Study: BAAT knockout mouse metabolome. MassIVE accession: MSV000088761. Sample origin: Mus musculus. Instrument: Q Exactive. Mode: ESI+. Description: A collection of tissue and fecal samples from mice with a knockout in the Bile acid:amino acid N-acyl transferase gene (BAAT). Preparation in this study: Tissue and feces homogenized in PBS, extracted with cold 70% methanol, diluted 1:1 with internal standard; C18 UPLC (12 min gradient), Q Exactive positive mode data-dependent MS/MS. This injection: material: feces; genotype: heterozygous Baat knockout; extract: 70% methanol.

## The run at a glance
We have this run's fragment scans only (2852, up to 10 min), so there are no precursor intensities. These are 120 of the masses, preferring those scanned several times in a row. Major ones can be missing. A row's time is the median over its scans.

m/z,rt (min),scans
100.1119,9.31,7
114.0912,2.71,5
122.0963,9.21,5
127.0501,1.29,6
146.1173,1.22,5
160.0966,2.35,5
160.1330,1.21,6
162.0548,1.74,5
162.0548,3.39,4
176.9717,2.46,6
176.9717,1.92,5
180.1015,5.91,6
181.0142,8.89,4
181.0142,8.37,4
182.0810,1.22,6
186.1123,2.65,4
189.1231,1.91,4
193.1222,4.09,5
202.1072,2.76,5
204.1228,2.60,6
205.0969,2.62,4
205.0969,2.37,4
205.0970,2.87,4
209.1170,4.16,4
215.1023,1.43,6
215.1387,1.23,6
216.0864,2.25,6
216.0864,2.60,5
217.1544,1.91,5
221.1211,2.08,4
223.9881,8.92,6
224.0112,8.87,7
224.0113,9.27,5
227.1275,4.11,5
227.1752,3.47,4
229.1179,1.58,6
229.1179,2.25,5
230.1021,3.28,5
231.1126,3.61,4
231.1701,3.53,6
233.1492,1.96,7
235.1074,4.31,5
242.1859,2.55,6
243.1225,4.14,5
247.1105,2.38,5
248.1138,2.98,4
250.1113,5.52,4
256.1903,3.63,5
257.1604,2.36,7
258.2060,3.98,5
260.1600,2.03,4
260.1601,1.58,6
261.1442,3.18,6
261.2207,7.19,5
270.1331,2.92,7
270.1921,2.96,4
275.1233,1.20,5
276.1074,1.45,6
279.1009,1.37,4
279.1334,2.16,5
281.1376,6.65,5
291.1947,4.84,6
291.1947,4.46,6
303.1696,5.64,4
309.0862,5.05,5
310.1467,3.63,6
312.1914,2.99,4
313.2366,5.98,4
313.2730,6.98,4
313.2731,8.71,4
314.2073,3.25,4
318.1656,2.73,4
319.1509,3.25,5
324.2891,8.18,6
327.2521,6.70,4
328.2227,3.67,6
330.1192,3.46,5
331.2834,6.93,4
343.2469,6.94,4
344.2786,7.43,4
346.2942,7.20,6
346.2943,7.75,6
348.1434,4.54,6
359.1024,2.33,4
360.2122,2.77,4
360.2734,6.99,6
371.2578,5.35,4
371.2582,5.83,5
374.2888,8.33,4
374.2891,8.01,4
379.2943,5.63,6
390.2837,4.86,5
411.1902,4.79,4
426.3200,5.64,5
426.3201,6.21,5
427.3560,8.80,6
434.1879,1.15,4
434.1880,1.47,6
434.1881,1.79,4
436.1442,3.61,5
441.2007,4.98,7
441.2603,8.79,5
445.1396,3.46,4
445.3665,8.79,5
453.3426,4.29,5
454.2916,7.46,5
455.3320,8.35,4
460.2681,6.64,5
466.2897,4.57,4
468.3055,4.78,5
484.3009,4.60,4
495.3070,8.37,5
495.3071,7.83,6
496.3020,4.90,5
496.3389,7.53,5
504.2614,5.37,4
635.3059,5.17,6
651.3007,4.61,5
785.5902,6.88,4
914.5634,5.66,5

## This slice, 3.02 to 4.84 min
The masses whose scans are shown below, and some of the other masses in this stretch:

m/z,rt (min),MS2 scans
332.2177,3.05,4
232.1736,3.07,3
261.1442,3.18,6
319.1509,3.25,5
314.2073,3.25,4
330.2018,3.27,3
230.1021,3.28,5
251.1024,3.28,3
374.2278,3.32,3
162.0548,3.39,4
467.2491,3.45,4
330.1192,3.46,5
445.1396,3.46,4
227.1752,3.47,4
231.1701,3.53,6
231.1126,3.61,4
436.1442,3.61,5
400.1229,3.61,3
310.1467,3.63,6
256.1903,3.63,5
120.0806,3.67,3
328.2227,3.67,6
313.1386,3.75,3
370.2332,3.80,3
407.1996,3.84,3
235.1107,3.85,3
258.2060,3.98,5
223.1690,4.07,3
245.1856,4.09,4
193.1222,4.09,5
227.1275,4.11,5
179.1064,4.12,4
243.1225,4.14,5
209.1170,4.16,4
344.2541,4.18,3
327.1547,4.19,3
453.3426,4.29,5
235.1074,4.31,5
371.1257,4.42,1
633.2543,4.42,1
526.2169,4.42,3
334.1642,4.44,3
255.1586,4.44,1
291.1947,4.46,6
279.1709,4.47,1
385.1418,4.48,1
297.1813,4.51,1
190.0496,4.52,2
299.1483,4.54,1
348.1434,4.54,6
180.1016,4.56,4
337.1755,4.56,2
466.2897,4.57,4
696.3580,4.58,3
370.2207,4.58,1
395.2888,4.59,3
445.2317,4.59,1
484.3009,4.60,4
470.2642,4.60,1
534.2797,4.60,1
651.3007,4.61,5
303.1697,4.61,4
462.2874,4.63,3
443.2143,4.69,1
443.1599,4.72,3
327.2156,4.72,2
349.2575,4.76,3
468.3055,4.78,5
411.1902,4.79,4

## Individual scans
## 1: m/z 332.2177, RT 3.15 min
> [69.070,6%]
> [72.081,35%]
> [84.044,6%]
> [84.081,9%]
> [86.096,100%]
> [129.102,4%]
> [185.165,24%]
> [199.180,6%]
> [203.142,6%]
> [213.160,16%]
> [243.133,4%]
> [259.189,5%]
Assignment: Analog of H-Leu-Ile-OH (CCC(C)C(NC(=O)C(N)CC(C)C)C(=O)O); mass difference +87.0320, +C3H5NO2. Formula C15H29N3O5, [M+H]+. Treat the relationship as a lead only.
Fragment ions:
69.070 C5H9+
72.081 C4H10N+
84.081 C5H10N+
86.096 C5H12N+
129.102 C6H13N2O+
185.165 C10H21N2O+
199.180 C11H23N2O+

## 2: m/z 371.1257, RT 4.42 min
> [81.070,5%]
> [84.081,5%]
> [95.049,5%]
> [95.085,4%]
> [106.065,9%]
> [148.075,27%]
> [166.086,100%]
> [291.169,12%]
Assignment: Best ion formula, uncertain: C16H23N2O6S+. Another ion of the same compound would help confirm this. Confidence 0.66.
Fragment ions:
81.070 C6H9+
84.081 C5H10N+
95.049 C6H7O+
95.085 C7H11+
106.065 C7H8N+
148.075 C9H10NO+
166.086 C9H12NO2+
291.169 C16H23N2O3+ loss of SO3

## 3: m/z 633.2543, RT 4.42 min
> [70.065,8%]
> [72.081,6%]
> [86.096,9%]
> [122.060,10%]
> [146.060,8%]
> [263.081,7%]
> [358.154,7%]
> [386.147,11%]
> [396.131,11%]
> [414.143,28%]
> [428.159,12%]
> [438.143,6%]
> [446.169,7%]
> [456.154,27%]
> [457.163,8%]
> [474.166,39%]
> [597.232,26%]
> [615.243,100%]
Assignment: Ion C33H37N4O9+, likely [M+H]+ of C33H36N4O9; structure open. Confidence 0.83.
Fragment ions:
70.065 C4H8N+
72.081 C4H10N+
86.096 C5H12N+
122.060 C7H8NO+
146.060 C9H8NO+
263.081 C16H11N2O2+
358.154 C22H20N3O2+
386.147 C20H22N2O6+•
396.131 C21H20N2O6+•
414.143 C24H20N3O4+
428.159 C25H22N3O4+
438.143 C26H20N3O4+
446.169 C25H24N3O5+
456.154 C26H22N3O5+
457.163 C28H25O6+
474.166 C26H24N3O6+
597.232 C33H33N4O7+ loss of 2 H2O
615.243 C33H35N4O8+ loss of H2O

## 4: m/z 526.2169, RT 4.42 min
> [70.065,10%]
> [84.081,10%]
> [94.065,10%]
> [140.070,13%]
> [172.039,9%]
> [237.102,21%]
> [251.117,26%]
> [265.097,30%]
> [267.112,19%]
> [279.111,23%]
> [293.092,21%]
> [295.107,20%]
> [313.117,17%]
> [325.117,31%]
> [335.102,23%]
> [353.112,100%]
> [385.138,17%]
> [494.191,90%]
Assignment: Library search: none. Tentative formulas, best first: C27H32N3O8+, score 0.32. Precursor loses CH4O to 494.191. Small ions: 140.070 C7H10NO2+, 94.065 C6H8N+, 84.081 C5H10N+, 70.065 C4H8N+.

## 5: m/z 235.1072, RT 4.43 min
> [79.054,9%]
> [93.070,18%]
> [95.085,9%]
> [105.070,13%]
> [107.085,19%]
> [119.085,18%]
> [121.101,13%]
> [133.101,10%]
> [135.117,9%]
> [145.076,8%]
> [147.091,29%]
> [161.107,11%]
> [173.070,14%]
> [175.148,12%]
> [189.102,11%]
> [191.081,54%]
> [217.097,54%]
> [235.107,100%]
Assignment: Ion C12H15N2O3+, likely [M+H]+ of C12H14N2O3; structure open. This scan alone may not settle the call. Confidence 0.82.
Structure candidates for C12H14N2O3 [M+H]+, most likely first:
4-(2-hydroxyethyl)-6,7-dimethyl-1H-quinoxaline-2,3-dione, Cc1cc2[nH]c(=O)c(=O)n(CCO)c2cc1C (0.40)
6-methyl-4-morpholin-4-yl-1H-furo[3,4-c]pyridin-3-one, Cc1cc2c(c(N3CCOCC3)n1)C(=O)OC2 (0.07)
2-ethyl-1-(2-hydroxyethyl)benzimidazole-4-carboxylic acid, CCc1nc2c(C(=O)O)cccc2n1CCO (0.03)
other (0.50)
Fragment ions:
79.054 C6H7+
93.070 C7H9+
95.085 C7H11+
105.070 C8H9+
107.085 C8H11+
119.085 C9H11+
121.101 C9H13+
133.101 C10H13+
135.117 C10H15+ loss of C2N2O3
145.076 C9H9N2+ loss of C3H6O3
147.091 C9H11N2+ loss of C3H4O3
161.107 C10H13N2+ loss of C2H2O3
173.070 C10H9N2O+ loss of C2H6O2
189.102 C11H13N2O+ loss of CH2O2
191.081 C10H11N2O2+ loss of C2H4O
217.097 C12H13N2O2+ loss of H2O
235.107 precursor

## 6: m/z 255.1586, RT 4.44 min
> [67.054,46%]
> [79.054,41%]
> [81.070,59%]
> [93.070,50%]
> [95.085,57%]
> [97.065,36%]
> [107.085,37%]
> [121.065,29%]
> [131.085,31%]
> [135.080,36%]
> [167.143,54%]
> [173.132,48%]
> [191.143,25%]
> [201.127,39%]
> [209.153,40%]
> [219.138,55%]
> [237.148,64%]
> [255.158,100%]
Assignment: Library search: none. Formula: undetermined. Precursor loses H2O to 237.148, 2 H2O to 219.138, CH2O2 to 209.153, 3 H2O to 201.127. Small ions: 167.143 C11H19O+, 135.080 C9H11O+, 121.065 C8H9O+, 107.085 C8H11+, 97.065 C6H9O+, 95.085 C7H11+, 93.070 C7H9+, 81.070 C6H9+, 79.054 C6H7+, 67.054 C5H7+.

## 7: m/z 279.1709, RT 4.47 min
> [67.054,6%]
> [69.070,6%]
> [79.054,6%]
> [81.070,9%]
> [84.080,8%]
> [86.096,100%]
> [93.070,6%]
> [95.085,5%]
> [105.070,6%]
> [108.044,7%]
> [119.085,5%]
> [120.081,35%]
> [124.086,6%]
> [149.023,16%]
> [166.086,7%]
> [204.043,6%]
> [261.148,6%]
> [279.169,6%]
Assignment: Best ion formula, uncertain: C15H23N2O3+. This scan alone may not settle the call. Confidence 0.70.
Structure candidates for C15H22N2O3 [M+H]+, most likely first:
H-Leu-Phe-OH, CC(C)CC(N)C(=O)NC(Cc1ccccc1)C(=O)O (0.20)
Phenylalanylisoleucine, CCC(C)C(NC(=O)C(N)Cc1ccccc1)C(=O)O (0.07)
H-Ile-Phe, CCC(C)C(N)C(=O)NC(Cc1ccccc1)C(=O)O (0.05)
other (0.68)
Fragment ions:
67.054 C5H7+
69.070 C5H9+
79.054 C6H7+
81.070 C6H9+
84.080 C5H10N+
86.096 C5H12N+
93.070 C7H9+
95.085 C7H11+
105.070 C8H9+
108.044 C6H6NO+
119.085 C9H11+
120.081 C8H10N+
149.023 C8H5O3+
166.086 C9H12NO2+
279.169 precursor

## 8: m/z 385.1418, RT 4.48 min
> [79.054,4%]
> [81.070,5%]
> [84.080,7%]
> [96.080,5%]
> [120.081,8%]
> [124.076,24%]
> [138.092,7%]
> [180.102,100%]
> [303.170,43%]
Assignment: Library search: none. Tentative formulas, best first: C17H25N2O6S+, score 0.57. Top candidate: [M+H]+ of C17H24N2O6S. Under C17H25N2O6S+: assigned product ions: 303.170 C17H23N2O3+, 180.102 C10H14NO2+, 138.092 C8H12NO+, 124.076 C7H10NO+, 120.081 C8H10N+, 96.080 C6H10N+, 84.080 C5H10N+, 81.070 C6H9+, 79.054 C6H7+.

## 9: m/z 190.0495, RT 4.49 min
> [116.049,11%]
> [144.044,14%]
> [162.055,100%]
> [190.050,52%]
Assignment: Likely Kynurenic acid, O=C(O)c1cc(=O)c2ccccc2[nH]1 (C10H7NO3, [M+H]+). Confidence 0.79.
Structure candidates for C10H7NO3 [M+H]+, most likely first:
Kynurenic acid, O=C(O)c1cc(=O)c2ccccc2[nH]1 (0.79)
8-hydroxy-2-quinolinecarboxylic acid, O=C(O)c1ccc2cccc(O)c2n1 (0.05)
other (0.16)
Fragment ions:
116.049 C8H6N+ loss of C2H2O3
144.044 C9H6NO+ loss of CH2O2
162.055 C9H8NO2+ loss of CO
190.050 precursor

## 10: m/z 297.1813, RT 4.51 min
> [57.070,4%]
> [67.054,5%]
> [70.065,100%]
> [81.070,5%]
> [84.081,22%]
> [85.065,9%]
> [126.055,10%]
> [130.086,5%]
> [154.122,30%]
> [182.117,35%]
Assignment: Best ion formula, uncertain: C15H25N2O4+. Confidence 0.67.
Fragment ions:
57.070 C4H9+
67.054 C5H7+
70.065 C4H8N+
81.070 C6H9+
84.081 C5H10N+
85.065 C5H9O+
126.055 C6H8NO2+
130.086 C6H12NO2+
154.122 C9H16NO+
182.117 C10H16NO2+

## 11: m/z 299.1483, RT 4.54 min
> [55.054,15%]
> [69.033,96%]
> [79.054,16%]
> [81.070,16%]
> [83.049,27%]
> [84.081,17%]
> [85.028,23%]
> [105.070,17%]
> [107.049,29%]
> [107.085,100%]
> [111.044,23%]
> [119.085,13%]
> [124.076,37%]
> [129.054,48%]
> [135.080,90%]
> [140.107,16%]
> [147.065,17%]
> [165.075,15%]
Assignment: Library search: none. Formula: undetermined. Precursor loses C6H12O6 to 119.085. Small ions: 147.065 C6H11O4+, 140.107 C8H14NO+, 135.080 C9H11O+, 129.054 C6H9O3+, 124.076 C7H10NO+, 119.085 C9H11+, 111.044 C6H7O2+, 107.085 C8H11+, 107.049 C7H7O+, 105.070 C8H9+, 85.028 C4H5O2+, 84.081 C5H10N+, 83.049 C5H7O+, 81.070 C6H9+, 79.054 C6H7+, 69.033 C4H5O+, 55.054 C4H7+. Commonly read as 84.081 (lysine or pipecolate immonium), though other structures fit.

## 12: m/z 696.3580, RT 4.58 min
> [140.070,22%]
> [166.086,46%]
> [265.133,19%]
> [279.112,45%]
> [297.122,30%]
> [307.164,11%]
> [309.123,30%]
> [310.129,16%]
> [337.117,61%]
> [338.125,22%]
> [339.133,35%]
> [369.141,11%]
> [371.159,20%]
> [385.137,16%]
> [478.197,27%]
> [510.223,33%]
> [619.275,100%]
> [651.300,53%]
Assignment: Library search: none. Formula: undetermined. Precursor loses C2H7N to 651.300. Small ions: 140.070 C7H10NO2+.

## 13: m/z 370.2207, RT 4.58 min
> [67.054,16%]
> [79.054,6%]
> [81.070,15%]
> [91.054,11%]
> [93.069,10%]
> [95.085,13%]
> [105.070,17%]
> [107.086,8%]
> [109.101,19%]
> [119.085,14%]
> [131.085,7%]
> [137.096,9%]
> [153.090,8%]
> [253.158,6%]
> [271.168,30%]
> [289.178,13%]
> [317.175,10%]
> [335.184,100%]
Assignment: Best ion formula, uncertain: C19H32NO6+. Confidence 0.72.
Fragment ions:
67.054 C5H7+
79.054 C6H7+
81.070 C6H9+
91.054 C7H7+
93.069 C7H9+
95.085 C7H11+
105.070 C8H9+
107.086 C8H11+
109.101 C8H13+
119.085 C9H11+
131.085 C10H11+
137.096 C9H13O+
153.090 C9H13O2+
253.158 C18H21O+
271.168 C18H23O2+
289.178 C18H25O3+
317.175 C19H25O4+ loss of 2 H2O + NH3
335.184 C19H27O5+ loss of H2O + NH3

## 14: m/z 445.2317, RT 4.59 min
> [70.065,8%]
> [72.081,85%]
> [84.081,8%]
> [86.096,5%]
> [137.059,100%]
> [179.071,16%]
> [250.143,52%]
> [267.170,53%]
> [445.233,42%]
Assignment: Tentatively JBIR-94, COc1cc(CCC(=O)NCCCCNC(=O)CCc2ccc(O)c(OC)c2)ccc1O (C24H32N2O6, [M+H]+). Confidence 0.68. Class: Phenols.
Structure candidates for C24H32N2O6 [M+H]+, most likely first:
JBIR-94, COc1cc(CCC(=O)NCCCCNC(=O)CCc2ccc(O)c(OC)c2)ccc1O (0.68)
other (0.32)
Fragment ions:
70.065 C4H8N+
72.081 C4H10N+
84.081 C5H10N+
86.096 C5H12N+
137.059 C8H9O2+
179.071 C10H11O3+
250.143 C14H20NO3+
267.170 C14H23N2O3+
445.233 precursor

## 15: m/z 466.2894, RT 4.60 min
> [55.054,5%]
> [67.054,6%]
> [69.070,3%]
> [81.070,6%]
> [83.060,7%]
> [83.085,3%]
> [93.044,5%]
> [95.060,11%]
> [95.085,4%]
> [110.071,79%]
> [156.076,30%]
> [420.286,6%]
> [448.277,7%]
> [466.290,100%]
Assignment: Best ion formula, uncertain: C24H40N3O6+. Confidence 0.64.
Fragment ions:
55.054 C4H7+
67.054 C5H7+
69.070 C5H9+
81.070 C6H9+
83.060 C4H7N2+
83.085 C6H11+
93.044 C5H5N2+
95.060 C5H7N2+
95.085 C7H11+
110.071 C5H8N3+
156.076 C6H10N3O2+
420.286 C23H38N3O4+ loss of CH2O2
466.290 precursor

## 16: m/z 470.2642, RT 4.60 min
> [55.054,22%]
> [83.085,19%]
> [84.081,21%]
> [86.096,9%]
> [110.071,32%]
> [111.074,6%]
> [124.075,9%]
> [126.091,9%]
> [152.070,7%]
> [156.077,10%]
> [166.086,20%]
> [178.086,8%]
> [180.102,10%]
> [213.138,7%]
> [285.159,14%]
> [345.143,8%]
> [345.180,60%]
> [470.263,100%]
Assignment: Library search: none. Tentative formulas, best first: C26H36N3O5+, score 0.51. Under C26H36N3O5+: assigned ions: 345.180 C19H25N2O4+, 345.143 C18H21N2O5+, 285.159 C17H21N2O2+, 213.138 C14H17N2+, 180.102 C10H14NO2+, 178.086 C10H12NO2+, 166.086 C9H12NO2+, 156.077 C6H10N3O2+, 152.070 C8H10NO2+, 126.091 C7H12NO+, 124.075 C7H10NO+, 110.071 C5H8N3+, 86.096 C5H12N+, 84.081 C5H10N+, 83.085 C6H11+, 55.054 C4H7+.

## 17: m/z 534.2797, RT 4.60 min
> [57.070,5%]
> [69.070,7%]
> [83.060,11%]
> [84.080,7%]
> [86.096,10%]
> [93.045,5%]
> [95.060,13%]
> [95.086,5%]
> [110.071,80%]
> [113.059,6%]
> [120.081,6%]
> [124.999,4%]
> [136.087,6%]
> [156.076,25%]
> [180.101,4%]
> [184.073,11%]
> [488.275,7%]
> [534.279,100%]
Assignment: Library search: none. Tentative formulas, best first: C27H40N3O8+, score 0.67. Top candidate: [M+H]+ of C27H39N3O8. Under C27H40N3O8+: fragment formulas: 488.275 C26H38N3O6+, 180.101 C10H14NO2+, 156.076 C6H10N3O2+, 136.087 C7H10N3+, 120.081 C8H10N+, 113.059 C6H9O2+, 110.071 C5H8N3+, 95.086 C7H11+, 95.060 C5H7N2+, 93.045 C5H5N2+, 86.096 C5H12N+, 84.080 C5H10N+, 83.060 C4H7N2+, 69.070 C5H9+, 57.070 C4H9+.

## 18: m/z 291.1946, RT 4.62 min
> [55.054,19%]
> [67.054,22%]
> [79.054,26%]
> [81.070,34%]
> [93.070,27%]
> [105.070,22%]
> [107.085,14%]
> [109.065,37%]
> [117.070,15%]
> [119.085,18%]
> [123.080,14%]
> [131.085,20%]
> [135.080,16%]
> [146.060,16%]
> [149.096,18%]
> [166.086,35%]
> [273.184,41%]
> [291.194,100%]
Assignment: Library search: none. Formula: undetermined. Precursor loses H2O to 273.184. Small ions: 149.096 C10H13O+, 135.080 C9H11O+, 131.085 C10H11+, 123.080 C8H11O+, 119.085 C9H11+, 117.070 C9H9+, 109.065 C7H9O+, 107.085 C8H11+, 105.070 C8H9+, 93.070 C7H9+, 81.070 C6H9+, 79.054 C6H7+, 67.054 C5H7+, 55.054 C4H7+.

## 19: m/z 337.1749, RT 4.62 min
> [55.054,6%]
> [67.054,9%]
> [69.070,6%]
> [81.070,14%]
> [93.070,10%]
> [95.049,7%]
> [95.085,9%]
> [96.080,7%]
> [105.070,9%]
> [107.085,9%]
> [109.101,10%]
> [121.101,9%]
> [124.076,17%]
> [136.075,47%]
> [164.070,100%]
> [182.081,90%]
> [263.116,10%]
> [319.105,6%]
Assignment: Best ion formula, uncertain: C17H25N2O5+. Another ion of the same compound would help confirm this. Confidence 0.81.
Fragment ions:
55.054 C4H7+
67.054 C5H7+
69.070 C5H9+
81.070 C6H9+
93.070 C7H9+
95.049 C6H7O+
95.085 C7H11+
96.080 C6H10N+
105.070 C8H9+
107.085 C8H11+
109.101 C8H13+
121.101 C9H13+
124.076 C7H10NO+
136.075 C8H10NO+
164.070 C9H10NO2+
182.081 C9H12NO3+

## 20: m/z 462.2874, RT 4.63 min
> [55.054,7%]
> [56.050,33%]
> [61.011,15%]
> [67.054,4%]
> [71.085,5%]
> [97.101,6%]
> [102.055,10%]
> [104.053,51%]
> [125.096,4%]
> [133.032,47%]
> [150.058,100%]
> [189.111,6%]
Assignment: Best ion formula, uncertain: C23H44NO6S+. Confidence 0.72.
Fragment ions:
55.054 C4H7+
56.050 C3H6N+
61.011 C2H5S+
67.054 C5H7+
71.085 C5H11+
97.101 C7H13+
102.055 C4H8NO2+
104.053 C4H10NS+
125.096 C8H13O+
133.032 C5H9O2S+
150.058 C5H12NO2S+
189.111 C9H17O4+

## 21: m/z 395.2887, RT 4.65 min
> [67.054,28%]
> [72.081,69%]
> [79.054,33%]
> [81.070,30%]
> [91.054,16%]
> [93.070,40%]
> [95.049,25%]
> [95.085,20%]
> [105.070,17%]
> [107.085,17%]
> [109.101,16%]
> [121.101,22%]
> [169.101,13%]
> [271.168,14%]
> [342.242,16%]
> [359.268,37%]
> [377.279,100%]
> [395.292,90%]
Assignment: Best ion formula, uncertain: C22H39N2O4+. This scan alone may not settle the call. Confidence 0.77.
Fragment ions:
67.054 C5H7+
72.081 C4H10N+
79.054 C6H7+
81.070 C6H9+
91.054 C7H7+
93.070 C7H9+
95.049 C6H7O+
95.085 C7H11+
105.070 C8H9+
107.085 C8H11+
109.101 C8H13+
121.101 C9H13+
169.101 C13H13+
342.242 C22H32NO2+ loss of 2 H2O + NH3
359.268 C22H35N2O2+ loss of 2 H2O
377.279 C22H37N2O3+ loss of H2O
395.292 precursor

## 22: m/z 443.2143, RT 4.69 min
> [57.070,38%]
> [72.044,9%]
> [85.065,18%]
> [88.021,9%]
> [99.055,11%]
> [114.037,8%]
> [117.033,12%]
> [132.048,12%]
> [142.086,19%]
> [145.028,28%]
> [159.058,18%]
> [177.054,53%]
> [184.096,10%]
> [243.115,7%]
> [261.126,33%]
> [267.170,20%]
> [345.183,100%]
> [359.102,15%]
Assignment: Ion formula C24H31N2O6+; adduct and structure open. Confidence 1.00. Class: Cinnamic acids and derivatives.
Fragment ions:
57.070 C4H9+
72.044 C3H6NO+
85.065 C5H9O+
99.055 C4H7N2O+
117.033 C8H5O+
142.086 C7H12NO2+
145.028 C9H5O2+
177.054 C10H9O3+
184.096 C9H14NO3+
261.126 C19H17O+
267.170 C14H23N2O3+

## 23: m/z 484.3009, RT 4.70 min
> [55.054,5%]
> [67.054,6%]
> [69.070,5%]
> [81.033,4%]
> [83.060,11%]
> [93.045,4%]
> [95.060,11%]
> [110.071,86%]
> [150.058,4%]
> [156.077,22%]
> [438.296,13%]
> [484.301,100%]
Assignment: Ion C24H42N3O7+, likely [M+H]+ of C24H41N3O7; structure open. Confidence 0.77. Class: Carboxylic acids and derivatives. This scan alone may not settle the call.
Fragment ions:
55.054 C4H7+
67.054 C5H7+
69.070 C5H9+
81.033 C5H5O+
83.060 C4H7N2+
93.045 C5H5N2+
95.060 C5H7N2+
110.071 C5H8N3+
156.077 C6H10N3O2+
438.296 C23H40N3O5+ loss of CH2O2
484.301 precursor

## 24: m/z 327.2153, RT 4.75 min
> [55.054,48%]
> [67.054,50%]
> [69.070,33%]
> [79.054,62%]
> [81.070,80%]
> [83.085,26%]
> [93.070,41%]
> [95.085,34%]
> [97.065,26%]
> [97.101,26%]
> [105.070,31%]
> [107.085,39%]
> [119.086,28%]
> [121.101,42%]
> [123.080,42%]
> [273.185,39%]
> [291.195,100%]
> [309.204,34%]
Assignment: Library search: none. Formula: undetermined. Precursor loses H2O to 309.204, 2 H2O to 291.195, 3 H2O to 273.185. Small ions: 123.080 C8H11O+, 121.101 C9H13+, 119.086 C9H11+, 107.085 C8H11+, 105.070 C8H9+, 97.101 C7H13+, 97.065 C6H9O+, 95.085 C7H11+, 93.070 C7H9+, 83.085 C6H11+, 81.070 C6H9+, 79.054 C6H7+, 69.070 C5H9+, 67.054 C5H7+, 55.054 C4H7+.

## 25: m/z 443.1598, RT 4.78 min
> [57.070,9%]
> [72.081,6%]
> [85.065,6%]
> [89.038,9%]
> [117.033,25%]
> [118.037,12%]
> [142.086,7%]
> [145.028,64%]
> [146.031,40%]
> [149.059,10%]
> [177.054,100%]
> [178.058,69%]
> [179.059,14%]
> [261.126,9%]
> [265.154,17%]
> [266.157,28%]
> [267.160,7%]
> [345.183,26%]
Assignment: Ion C16H32N2O8PS+, likely [M+H]+ of C16H31N2O8PS; structure open. Confidence 0.88. Class: Carboxylic acids and derivatives. This scan alone may not settle the call.
Fragment ions:
57.070 C4H9+
72.081 C4H10N+
85.065 C5H9O+
89.038 C7H5+
117.033 C8H5O+
142.086 C7H12NO2+
145.028 C9H5O2+
149.059 C9H9O2+
177.054 C10H9O3+
261.126 C11H21N2O3S+
265.154 C14H21N2O3+
266.157 C15H24NOS+
345.183 C16H29N2O4S+ loss of H3PO4

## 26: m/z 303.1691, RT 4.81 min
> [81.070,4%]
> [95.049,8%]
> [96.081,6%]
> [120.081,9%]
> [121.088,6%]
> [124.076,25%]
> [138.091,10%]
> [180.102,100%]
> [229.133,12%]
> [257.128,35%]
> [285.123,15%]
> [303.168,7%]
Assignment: Best ion formula, uncertain: C17H23N2O3+. Possibly formed in the source. Confidence 0.75.
Fragment ions:
81.070 C6H9+
95.049 C6H7O+
96.081 C6H10N+
120.081 C8H10N+
124.076 C7H10NO+
138.091 C8H12NO+
180.102 C10H14NO2+
229.133 C14H17N2O+ loss of C3H6O2
257.128 C15H17N2O2+ loss of C2H6O
303.168 precursor

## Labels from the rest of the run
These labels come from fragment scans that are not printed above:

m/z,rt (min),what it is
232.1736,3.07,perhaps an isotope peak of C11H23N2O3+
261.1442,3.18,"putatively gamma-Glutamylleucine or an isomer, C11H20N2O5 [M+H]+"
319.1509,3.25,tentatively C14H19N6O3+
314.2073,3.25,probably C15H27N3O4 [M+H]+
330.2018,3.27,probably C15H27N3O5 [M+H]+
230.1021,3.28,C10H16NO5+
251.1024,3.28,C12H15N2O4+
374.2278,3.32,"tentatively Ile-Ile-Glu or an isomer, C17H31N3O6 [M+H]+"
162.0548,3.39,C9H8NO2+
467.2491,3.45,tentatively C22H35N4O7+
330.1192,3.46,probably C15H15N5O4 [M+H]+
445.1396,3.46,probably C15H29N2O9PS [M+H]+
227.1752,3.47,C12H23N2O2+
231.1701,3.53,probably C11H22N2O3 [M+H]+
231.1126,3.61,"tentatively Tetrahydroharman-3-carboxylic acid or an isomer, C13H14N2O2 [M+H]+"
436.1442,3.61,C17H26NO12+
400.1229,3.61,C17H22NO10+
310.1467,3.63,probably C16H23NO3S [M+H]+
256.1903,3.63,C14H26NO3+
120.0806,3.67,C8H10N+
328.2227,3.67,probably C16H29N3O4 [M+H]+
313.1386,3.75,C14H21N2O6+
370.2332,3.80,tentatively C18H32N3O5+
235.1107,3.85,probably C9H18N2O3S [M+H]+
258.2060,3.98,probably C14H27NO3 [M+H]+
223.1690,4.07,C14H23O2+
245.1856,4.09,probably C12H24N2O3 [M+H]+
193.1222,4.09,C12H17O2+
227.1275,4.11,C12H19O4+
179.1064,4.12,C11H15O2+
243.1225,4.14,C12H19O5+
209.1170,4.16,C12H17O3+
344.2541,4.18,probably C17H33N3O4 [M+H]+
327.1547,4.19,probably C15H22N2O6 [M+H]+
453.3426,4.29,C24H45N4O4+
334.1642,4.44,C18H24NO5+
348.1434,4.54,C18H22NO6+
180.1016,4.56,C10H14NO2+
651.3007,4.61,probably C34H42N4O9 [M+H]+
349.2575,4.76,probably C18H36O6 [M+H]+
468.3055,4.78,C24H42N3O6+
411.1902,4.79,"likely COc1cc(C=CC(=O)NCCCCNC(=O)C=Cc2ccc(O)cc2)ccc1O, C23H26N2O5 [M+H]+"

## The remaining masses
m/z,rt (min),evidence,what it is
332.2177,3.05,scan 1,probably C15H29N3O5 [M+H]+
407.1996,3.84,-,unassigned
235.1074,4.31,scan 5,probably C12H14N2O3 [M+H]+
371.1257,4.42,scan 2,tentatively C16H23N2O6S+
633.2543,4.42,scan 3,probably C33H36N4O9 [M+H]+
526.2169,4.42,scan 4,unassigned
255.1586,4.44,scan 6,unassigned
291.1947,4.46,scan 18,unassigned
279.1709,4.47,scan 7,tentatively C15H23N2O3+
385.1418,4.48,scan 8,unassigned
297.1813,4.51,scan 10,tentatively C15H25N2O4+
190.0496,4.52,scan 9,"likely Kynurenic acid, C10H7NO3 [M+H]+"
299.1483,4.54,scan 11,unassigned
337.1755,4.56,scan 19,tentatively C17H25N2O5+
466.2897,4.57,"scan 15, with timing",probably [M+H-H2O]+ of the molecule that gives 484.3009 (C24H41N3O7)
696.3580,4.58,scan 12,unassigned
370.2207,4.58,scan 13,tentatively C19H32NO6+
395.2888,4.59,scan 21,tentatively C22H39N2O4+
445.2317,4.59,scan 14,"tentatively JBIR-94, C24H32N2O6 [M+H]+"
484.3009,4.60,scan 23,probably C24H41N3O7 [M+H]+
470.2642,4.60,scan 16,unassigned
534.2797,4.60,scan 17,unassigned
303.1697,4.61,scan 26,tentatively C17H23N2O3+
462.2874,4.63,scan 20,tentatively C23H44NO6S+
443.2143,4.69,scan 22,C24H31N2O6+
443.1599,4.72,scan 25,probably C16H31N2O8PS [M+H]+
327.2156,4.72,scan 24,unassigned

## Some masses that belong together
- At 4.60 min, 2 masses probably come from one molecule, C24H41N3O7: 484.3009 [M+H]+ and 466.2897 [M+H-H2O]+.